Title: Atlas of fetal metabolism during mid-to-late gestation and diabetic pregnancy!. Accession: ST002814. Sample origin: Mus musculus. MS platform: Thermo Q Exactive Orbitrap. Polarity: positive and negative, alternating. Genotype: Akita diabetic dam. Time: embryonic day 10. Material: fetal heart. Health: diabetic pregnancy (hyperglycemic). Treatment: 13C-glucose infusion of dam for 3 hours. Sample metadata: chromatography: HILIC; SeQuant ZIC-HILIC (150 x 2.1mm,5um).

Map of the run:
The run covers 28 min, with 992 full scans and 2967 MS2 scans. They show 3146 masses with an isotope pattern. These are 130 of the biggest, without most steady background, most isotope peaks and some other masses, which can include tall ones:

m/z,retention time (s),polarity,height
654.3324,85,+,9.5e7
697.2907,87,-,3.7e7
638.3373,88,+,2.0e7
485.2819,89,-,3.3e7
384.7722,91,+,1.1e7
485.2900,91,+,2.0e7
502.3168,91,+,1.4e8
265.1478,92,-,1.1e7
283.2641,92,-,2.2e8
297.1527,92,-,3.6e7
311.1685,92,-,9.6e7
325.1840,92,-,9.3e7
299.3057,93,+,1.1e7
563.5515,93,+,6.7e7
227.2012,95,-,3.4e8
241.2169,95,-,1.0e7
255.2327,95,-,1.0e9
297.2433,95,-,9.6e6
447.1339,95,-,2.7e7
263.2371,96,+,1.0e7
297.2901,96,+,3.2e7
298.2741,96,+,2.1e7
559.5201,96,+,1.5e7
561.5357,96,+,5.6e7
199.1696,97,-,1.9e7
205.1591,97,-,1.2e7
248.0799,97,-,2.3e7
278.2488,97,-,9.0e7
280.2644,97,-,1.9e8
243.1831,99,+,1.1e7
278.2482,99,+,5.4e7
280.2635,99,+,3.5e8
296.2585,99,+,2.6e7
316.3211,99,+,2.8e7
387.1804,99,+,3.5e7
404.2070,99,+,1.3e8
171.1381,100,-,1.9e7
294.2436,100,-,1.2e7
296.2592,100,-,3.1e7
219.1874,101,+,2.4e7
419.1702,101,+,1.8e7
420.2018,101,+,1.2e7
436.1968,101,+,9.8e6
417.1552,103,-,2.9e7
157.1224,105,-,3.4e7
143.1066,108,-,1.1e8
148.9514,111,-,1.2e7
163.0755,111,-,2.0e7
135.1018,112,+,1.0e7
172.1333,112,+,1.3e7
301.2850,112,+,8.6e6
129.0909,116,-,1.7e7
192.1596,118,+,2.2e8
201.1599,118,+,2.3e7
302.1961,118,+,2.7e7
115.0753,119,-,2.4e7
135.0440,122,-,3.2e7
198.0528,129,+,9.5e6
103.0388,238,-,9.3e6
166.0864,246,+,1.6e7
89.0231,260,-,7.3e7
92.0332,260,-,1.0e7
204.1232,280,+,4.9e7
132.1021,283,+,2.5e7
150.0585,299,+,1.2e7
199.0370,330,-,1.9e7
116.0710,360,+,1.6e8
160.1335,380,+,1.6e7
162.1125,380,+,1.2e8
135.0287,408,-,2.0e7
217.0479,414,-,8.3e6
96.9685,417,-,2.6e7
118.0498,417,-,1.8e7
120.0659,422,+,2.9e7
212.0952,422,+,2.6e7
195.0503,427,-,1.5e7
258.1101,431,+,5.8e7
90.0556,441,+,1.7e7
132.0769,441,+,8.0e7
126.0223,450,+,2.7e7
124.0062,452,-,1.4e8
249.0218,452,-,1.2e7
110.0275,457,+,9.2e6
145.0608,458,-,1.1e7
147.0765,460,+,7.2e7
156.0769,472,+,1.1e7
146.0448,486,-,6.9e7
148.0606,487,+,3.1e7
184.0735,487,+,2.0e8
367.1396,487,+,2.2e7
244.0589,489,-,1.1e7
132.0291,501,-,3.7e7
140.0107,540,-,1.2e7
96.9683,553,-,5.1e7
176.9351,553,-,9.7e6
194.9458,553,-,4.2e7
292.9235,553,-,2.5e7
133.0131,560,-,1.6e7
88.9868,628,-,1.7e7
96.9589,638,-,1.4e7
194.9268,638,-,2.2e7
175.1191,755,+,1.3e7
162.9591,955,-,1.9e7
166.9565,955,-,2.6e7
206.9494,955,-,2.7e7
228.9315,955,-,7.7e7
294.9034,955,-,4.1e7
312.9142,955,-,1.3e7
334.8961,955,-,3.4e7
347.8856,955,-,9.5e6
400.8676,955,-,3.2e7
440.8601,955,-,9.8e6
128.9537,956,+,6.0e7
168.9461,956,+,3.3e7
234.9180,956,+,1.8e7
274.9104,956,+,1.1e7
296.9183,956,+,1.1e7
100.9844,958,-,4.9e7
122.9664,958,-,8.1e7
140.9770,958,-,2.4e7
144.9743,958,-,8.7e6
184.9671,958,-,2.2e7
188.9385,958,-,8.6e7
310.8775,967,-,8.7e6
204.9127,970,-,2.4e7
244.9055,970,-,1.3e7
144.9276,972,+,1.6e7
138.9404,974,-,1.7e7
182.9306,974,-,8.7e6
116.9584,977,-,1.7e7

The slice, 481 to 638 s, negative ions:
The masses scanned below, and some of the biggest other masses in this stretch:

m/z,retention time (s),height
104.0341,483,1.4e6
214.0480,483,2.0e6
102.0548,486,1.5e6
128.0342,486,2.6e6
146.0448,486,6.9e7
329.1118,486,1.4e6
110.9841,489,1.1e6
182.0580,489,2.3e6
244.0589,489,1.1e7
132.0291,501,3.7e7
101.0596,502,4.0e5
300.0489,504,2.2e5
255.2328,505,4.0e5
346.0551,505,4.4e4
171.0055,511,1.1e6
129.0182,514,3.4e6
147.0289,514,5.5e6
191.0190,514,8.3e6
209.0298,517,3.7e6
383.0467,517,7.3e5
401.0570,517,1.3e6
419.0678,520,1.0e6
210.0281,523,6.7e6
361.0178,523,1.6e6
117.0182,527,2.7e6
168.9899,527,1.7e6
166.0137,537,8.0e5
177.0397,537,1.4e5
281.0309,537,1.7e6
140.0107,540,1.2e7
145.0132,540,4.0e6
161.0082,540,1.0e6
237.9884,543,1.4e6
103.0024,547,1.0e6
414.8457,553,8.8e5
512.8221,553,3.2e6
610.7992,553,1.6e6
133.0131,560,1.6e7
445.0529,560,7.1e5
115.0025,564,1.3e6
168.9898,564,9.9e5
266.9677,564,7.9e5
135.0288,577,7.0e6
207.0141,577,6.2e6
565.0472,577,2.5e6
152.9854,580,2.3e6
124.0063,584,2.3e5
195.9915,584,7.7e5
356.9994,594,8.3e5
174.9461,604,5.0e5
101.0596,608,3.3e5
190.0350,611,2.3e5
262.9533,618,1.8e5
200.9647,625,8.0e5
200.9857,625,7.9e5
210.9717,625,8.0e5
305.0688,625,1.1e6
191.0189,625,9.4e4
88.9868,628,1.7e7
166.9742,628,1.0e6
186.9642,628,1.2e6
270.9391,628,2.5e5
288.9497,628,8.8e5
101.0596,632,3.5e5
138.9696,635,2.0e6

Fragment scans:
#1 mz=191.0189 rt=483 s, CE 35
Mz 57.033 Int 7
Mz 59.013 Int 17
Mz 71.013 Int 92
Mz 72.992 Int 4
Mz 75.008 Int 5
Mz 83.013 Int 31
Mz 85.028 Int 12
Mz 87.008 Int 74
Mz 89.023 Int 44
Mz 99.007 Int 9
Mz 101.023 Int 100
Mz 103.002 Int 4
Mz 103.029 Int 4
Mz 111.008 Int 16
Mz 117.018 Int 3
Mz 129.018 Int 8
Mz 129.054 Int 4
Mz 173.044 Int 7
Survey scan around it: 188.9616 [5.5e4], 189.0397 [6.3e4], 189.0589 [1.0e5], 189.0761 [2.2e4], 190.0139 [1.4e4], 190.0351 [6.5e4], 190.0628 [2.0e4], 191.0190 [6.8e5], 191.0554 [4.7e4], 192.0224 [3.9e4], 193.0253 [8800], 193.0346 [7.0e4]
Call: Ion formula C6H7O7-; adduct and structure open.

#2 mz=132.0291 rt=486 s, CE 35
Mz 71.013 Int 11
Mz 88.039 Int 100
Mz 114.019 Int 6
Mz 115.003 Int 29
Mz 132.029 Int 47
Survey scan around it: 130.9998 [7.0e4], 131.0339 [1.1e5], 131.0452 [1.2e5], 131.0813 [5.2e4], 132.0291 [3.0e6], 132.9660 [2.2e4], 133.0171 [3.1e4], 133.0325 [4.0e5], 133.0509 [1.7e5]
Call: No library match. No formula scored well. Precursor loses NH3 to 115.003, CO2 to 88.039.

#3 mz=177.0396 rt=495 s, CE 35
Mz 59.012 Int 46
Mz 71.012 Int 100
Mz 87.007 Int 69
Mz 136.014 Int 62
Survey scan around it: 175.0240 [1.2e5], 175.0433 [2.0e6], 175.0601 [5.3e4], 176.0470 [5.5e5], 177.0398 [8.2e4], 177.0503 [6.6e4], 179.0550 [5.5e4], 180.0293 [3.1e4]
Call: Ion formula C6H9O6-; adduct and structure open. Some main peaks are unassigned, so the spectrum may be mixed.

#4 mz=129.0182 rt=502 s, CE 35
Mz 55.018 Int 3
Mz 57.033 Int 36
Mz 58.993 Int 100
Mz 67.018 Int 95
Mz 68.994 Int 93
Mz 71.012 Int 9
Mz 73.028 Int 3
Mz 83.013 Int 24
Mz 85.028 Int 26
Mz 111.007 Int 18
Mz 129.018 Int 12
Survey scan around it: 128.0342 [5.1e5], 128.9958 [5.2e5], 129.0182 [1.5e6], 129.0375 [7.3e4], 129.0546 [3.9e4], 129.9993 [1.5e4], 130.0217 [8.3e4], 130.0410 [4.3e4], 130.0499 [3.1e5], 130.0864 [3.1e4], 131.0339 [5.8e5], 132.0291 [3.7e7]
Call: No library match. No formula scored well. Precursor loses H2O to 111.007, CO2 to 85.028, CH2O2 to 83.013.

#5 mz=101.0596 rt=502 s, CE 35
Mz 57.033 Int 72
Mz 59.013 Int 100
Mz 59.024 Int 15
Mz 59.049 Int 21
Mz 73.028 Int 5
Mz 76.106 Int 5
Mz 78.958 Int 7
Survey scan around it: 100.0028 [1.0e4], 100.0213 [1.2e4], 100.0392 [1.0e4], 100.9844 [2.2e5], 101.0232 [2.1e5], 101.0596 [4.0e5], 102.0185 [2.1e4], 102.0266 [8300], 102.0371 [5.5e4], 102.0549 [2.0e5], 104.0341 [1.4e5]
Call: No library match. No formula scored well. Precursor loses C3H6 to 59.013. The spectrum may be mixed.

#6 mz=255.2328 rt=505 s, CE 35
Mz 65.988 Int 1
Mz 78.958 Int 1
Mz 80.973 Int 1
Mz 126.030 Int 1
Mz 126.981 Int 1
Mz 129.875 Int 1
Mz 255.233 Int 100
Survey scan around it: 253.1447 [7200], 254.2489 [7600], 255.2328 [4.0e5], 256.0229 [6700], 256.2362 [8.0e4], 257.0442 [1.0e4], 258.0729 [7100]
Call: Best ion formula, uncertain: C16H31O2-.

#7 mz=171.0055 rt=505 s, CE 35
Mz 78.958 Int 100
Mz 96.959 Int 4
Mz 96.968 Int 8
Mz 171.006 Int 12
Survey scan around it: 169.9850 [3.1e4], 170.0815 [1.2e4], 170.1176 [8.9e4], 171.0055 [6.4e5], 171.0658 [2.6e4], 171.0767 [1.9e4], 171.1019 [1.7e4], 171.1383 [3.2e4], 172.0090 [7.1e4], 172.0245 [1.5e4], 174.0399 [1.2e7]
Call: C3H8O6P-; most likely C3H9O6P as [M-H]-. No structure assigned.

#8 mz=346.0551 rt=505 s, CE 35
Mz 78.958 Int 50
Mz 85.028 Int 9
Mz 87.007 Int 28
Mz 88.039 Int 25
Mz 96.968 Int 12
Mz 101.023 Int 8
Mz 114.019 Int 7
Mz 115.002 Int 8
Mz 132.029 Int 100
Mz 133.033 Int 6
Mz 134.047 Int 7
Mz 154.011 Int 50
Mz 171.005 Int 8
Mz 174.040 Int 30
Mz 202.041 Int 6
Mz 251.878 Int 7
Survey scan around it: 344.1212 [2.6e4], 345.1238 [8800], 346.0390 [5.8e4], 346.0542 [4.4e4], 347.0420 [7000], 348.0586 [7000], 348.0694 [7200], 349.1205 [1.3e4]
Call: Ion formula C10H13N5O7P-; adduct and structure open. Estimated probability 0.95. Class: Purine nucleotides. This scan alone may not settle the call. The spectrum may be mixed.

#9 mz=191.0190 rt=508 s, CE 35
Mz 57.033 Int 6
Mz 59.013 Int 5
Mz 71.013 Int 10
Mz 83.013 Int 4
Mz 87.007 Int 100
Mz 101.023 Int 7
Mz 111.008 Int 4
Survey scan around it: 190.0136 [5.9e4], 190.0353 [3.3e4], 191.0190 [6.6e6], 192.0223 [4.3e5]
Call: C6H7O7-; most likely C6H8O7 as [M-H]-. No structure assigned.

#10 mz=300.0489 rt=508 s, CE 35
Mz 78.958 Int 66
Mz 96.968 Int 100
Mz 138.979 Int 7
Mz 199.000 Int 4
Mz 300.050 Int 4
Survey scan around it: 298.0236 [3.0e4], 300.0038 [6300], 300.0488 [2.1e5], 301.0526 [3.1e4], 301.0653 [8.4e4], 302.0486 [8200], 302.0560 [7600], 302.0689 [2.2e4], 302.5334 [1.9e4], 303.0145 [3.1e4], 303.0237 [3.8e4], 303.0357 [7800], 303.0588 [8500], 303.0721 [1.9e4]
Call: Best ion formula, uncertain: C8H15NO9P-. This scan alone may not settle the call.

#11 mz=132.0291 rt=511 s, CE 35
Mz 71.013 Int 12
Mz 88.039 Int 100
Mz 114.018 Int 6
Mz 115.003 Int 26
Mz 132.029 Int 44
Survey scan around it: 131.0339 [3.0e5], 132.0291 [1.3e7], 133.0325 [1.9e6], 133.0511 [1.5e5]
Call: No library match. No formula scored well. Precursor loses NH3 to 115.003, CO2 to 88.039.

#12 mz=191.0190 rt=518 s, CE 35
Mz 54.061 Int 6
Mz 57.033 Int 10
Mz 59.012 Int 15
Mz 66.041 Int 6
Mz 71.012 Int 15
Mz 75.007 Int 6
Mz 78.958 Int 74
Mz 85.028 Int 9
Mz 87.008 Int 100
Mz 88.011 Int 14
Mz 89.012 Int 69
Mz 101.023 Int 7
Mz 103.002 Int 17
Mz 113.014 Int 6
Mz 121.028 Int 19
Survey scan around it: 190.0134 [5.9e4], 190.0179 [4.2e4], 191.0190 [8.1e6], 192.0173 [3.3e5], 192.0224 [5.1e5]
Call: C6H7O7-; most likely C6H8O7 as [M-H]-. No structure assigned. Some main peaks are unassigned, so the spectrum may be mixed.

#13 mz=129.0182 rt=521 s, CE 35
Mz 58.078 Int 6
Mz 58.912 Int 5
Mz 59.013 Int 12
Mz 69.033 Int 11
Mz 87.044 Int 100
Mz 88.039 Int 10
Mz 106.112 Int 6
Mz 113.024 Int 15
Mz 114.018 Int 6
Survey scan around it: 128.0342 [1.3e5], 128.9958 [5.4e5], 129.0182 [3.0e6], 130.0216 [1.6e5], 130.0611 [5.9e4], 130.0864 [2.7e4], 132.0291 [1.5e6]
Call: Best ion formula, uncertain: C5H5O4-. Some main peaks are unassigned, so the spectrum may be mixed.

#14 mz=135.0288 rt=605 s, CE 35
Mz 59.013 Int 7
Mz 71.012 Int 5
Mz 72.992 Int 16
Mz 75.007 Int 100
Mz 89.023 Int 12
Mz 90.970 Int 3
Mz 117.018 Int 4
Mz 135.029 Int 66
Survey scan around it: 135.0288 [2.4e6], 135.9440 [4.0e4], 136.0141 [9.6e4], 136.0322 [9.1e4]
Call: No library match. No formula scored well. Precursor loses CH2O2 to 89.023, C2H4O2 to 75.007.

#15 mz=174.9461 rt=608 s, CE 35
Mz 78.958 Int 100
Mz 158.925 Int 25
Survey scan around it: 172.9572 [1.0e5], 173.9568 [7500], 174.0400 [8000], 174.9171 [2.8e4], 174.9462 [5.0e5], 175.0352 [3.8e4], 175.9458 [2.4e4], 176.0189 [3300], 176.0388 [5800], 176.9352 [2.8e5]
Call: Reads as inorganic or metal-containing ion. This scan alone may not settle the call. Estimated probability 0.78.

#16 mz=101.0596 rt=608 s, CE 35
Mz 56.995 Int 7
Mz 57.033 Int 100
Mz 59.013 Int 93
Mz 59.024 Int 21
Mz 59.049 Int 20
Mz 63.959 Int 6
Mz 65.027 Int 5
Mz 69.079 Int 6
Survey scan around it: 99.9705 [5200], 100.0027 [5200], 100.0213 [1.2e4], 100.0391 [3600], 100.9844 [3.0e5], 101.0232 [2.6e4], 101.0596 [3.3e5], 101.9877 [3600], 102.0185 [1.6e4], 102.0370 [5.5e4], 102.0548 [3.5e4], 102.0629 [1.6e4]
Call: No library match. No formula scored well. Precursor loses C3H6 to 59.013. The spectrum may be mixed.

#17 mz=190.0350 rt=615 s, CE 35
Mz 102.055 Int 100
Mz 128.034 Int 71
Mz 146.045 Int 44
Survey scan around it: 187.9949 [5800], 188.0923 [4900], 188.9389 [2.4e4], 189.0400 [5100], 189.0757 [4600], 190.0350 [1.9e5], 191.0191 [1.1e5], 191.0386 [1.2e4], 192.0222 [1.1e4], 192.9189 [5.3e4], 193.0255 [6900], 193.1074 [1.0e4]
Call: Best ion formula, uncertain: C6H8NO6-. This spectrum alone may not be enough to confirm it.

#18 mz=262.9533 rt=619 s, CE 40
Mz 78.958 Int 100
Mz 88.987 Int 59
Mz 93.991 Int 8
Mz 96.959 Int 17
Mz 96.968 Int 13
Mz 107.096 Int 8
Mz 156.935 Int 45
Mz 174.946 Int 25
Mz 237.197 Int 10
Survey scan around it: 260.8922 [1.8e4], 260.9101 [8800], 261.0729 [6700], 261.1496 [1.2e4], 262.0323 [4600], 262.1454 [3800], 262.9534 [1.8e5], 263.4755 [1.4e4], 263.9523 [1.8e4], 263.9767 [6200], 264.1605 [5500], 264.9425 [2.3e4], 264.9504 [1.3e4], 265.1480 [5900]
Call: Reads as inorganic or metal-containing ion. Estimated probability 0.80.

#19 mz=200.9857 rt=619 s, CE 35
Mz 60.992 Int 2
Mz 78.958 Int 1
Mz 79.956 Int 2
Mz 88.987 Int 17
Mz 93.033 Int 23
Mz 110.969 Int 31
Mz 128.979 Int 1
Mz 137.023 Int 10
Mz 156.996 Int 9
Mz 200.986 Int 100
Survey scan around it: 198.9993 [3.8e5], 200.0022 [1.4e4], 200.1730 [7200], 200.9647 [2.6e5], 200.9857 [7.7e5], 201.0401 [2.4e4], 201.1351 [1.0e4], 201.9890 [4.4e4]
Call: Ion formula C7H5O5S-; adduct and structure open. This scan alone may not settle the call.

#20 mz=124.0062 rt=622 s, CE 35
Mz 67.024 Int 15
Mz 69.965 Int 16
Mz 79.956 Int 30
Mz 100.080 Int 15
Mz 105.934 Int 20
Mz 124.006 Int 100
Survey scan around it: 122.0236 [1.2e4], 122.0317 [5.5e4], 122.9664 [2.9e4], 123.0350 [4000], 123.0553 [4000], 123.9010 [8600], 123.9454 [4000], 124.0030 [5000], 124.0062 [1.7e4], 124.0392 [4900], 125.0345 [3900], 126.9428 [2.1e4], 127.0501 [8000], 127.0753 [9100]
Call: Reads as inorganic or metal-containing ion. Estimated probability 0.65. The spectrum may be mixed.

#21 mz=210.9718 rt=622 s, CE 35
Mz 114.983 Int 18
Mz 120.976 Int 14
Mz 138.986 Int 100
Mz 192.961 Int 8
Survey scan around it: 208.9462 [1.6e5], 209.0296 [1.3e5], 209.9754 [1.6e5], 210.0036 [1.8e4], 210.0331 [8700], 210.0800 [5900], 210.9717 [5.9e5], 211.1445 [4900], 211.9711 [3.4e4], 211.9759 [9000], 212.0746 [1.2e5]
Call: Reads as inorganic or metal-containing ion. Estimated probability 0.80.

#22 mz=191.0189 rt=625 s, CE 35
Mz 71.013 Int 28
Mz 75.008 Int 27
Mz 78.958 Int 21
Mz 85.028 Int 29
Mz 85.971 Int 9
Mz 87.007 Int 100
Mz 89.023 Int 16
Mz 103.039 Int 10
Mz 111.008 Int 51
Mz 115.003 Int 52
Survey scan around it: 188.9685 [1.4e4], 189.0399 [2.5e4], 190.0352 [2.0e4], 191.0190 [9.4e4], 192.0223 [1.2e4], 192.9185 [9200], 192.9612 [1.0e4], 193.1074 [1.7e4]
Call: [M-H]- of C6H8O7; best candidate, uncertain: Citric acid, O=C(O)CC(O)(CC(=O)O)C(=O)O.

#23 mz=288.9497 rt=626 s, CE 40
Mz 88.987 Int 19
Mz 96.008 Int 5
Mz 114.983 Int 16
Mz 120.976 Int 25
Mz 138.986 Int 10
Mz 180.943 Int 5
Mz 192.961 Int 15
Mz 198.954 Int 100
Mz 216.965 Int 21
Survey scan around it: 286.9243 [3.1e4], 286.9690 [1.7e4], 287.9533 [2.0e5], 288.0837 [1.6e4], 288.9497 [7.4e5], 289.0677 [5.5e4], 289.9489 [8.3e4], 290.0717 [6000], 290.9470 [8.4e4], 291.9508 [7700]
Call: Reads as inorganic or metal-containing ion. Estimated probability 0.80.

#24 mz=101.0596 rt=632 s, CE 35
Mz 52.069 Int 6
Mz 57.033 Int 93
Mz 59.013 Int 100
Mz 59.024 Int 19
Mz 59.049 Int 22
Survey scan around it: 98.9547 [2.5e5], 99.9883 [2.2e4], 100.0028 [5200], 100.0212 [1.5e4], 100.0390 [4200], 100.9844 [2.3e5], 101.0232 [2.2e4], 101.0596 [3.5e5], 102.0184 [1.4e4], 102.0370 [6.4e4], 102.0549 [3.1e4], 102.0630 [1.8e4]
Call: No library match. No formula scored well. Precursor loses C2H2O to 59.049, C3H6 to 59.013.

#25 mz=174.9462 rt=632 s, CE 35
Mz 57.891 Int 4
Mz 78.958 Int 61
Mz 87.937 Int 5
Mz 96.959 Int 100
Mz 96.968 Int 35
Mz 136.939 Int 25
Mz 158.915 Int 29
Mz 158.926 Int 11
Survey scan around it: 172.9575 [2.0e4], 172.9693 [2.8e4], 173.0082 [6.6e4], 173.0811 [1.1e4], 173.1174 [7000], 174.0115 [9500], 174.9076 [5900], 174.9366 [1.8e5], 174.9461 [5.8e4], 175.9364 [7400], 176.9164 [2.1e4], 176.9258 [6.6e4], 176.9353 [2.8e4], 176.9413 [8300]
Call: Reads as inorganic or metal-containing ion. Estimated probability 0.80. The spectrum may be mixed.

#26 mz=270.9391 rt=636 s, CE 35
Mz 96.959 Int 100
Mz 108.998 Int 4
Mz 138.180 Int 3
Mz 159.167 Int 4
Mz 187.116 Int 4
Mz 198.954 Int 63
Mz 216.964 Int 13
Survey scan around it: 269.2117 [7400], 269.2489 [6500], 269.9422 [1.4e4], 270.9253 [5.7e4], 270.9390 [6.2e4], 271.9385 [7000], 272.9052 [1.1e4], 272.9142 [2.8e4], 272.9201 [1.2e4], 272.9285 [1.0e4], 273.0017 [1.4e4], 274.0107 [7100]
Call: Reads as inorganic or metal-containing ion. Estimated probability 0.80.

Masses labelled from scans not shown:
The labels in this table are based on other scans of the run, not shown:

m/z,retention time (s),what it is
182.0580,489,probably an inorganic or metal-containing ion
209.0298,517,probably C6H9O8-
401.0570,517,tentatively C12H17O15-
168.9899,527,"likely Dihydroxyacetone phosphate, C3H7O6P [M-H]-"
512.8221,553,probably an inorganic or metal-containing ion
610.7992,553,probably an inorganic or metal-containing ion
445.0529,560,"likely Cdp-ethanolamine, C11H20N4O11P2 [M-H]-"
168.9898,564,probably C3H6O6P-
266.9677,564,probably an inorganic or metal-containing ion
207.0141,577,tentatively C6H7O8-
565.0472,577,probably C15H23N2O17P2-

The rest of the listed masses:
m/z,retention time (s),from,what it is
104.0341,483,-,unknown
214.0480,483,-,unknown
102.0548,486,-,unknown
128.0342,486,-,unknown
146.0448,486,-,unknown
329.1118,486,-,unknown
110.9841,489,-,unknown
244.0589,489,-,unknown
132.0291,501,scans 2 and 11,unknown
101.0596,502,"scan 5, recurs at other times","unknown (perhaps background, or a peak's tail)"
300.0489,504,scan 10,tentatively C8H15NO9P-
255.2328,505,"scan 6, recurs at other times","tentatively C16H31O2- (perhaps background, or a peak's tail)"
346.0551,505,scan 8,probably C10H13N5O7P- (the spectrum may be mixed)
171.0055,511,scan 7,probably C3H9O6P [M-H]-
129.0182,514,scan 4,unknown
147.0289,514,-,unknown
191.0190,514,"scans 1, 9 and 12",probably C6H8O7 [M-H]-
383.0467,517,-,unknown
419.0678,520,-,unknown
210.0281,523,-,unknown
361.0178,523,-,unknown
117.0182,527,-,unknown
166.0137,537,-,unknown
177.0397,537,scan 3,probably C6H9O6- (the spectrum may be mixed)
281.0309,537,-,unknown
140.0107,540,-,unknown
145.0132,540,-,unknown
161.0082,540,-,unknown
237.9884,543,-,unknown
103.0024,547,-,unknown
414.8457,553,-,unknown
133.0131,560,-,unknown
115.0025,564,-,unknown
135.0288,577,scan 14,unknown
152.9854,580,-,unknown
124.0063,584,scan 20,probably an inorganic or metal-containing ion
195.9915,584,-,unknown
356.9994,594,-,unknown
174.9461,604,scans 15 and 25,probably an inorganic or metal-containing ion
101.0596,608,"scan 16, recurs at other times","unknown (perhaps background, or a peak's tail)"
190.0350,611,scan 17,tentatively C6H8NO6-
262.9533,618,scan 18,probably an inorganic or metal-containing ion
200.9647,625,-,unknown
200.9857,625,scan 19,probably C7H5O5S-
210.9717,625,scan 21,probably an inorganic or metal-containing ion
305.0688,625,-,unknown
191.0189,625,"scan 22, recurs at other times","tentatively Citric acid, C6H8O7 [M-H]- (perhaps background, or a peak's tail)"
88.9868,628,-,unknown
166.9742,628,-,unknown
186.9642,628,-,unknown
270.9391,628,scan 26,probably an inorganic or metal-containing ion
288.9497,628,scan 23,probably an inorganic or metal-containing ion
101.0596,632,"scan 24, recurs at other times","unknown (perhaps background, or a peak's tail)"
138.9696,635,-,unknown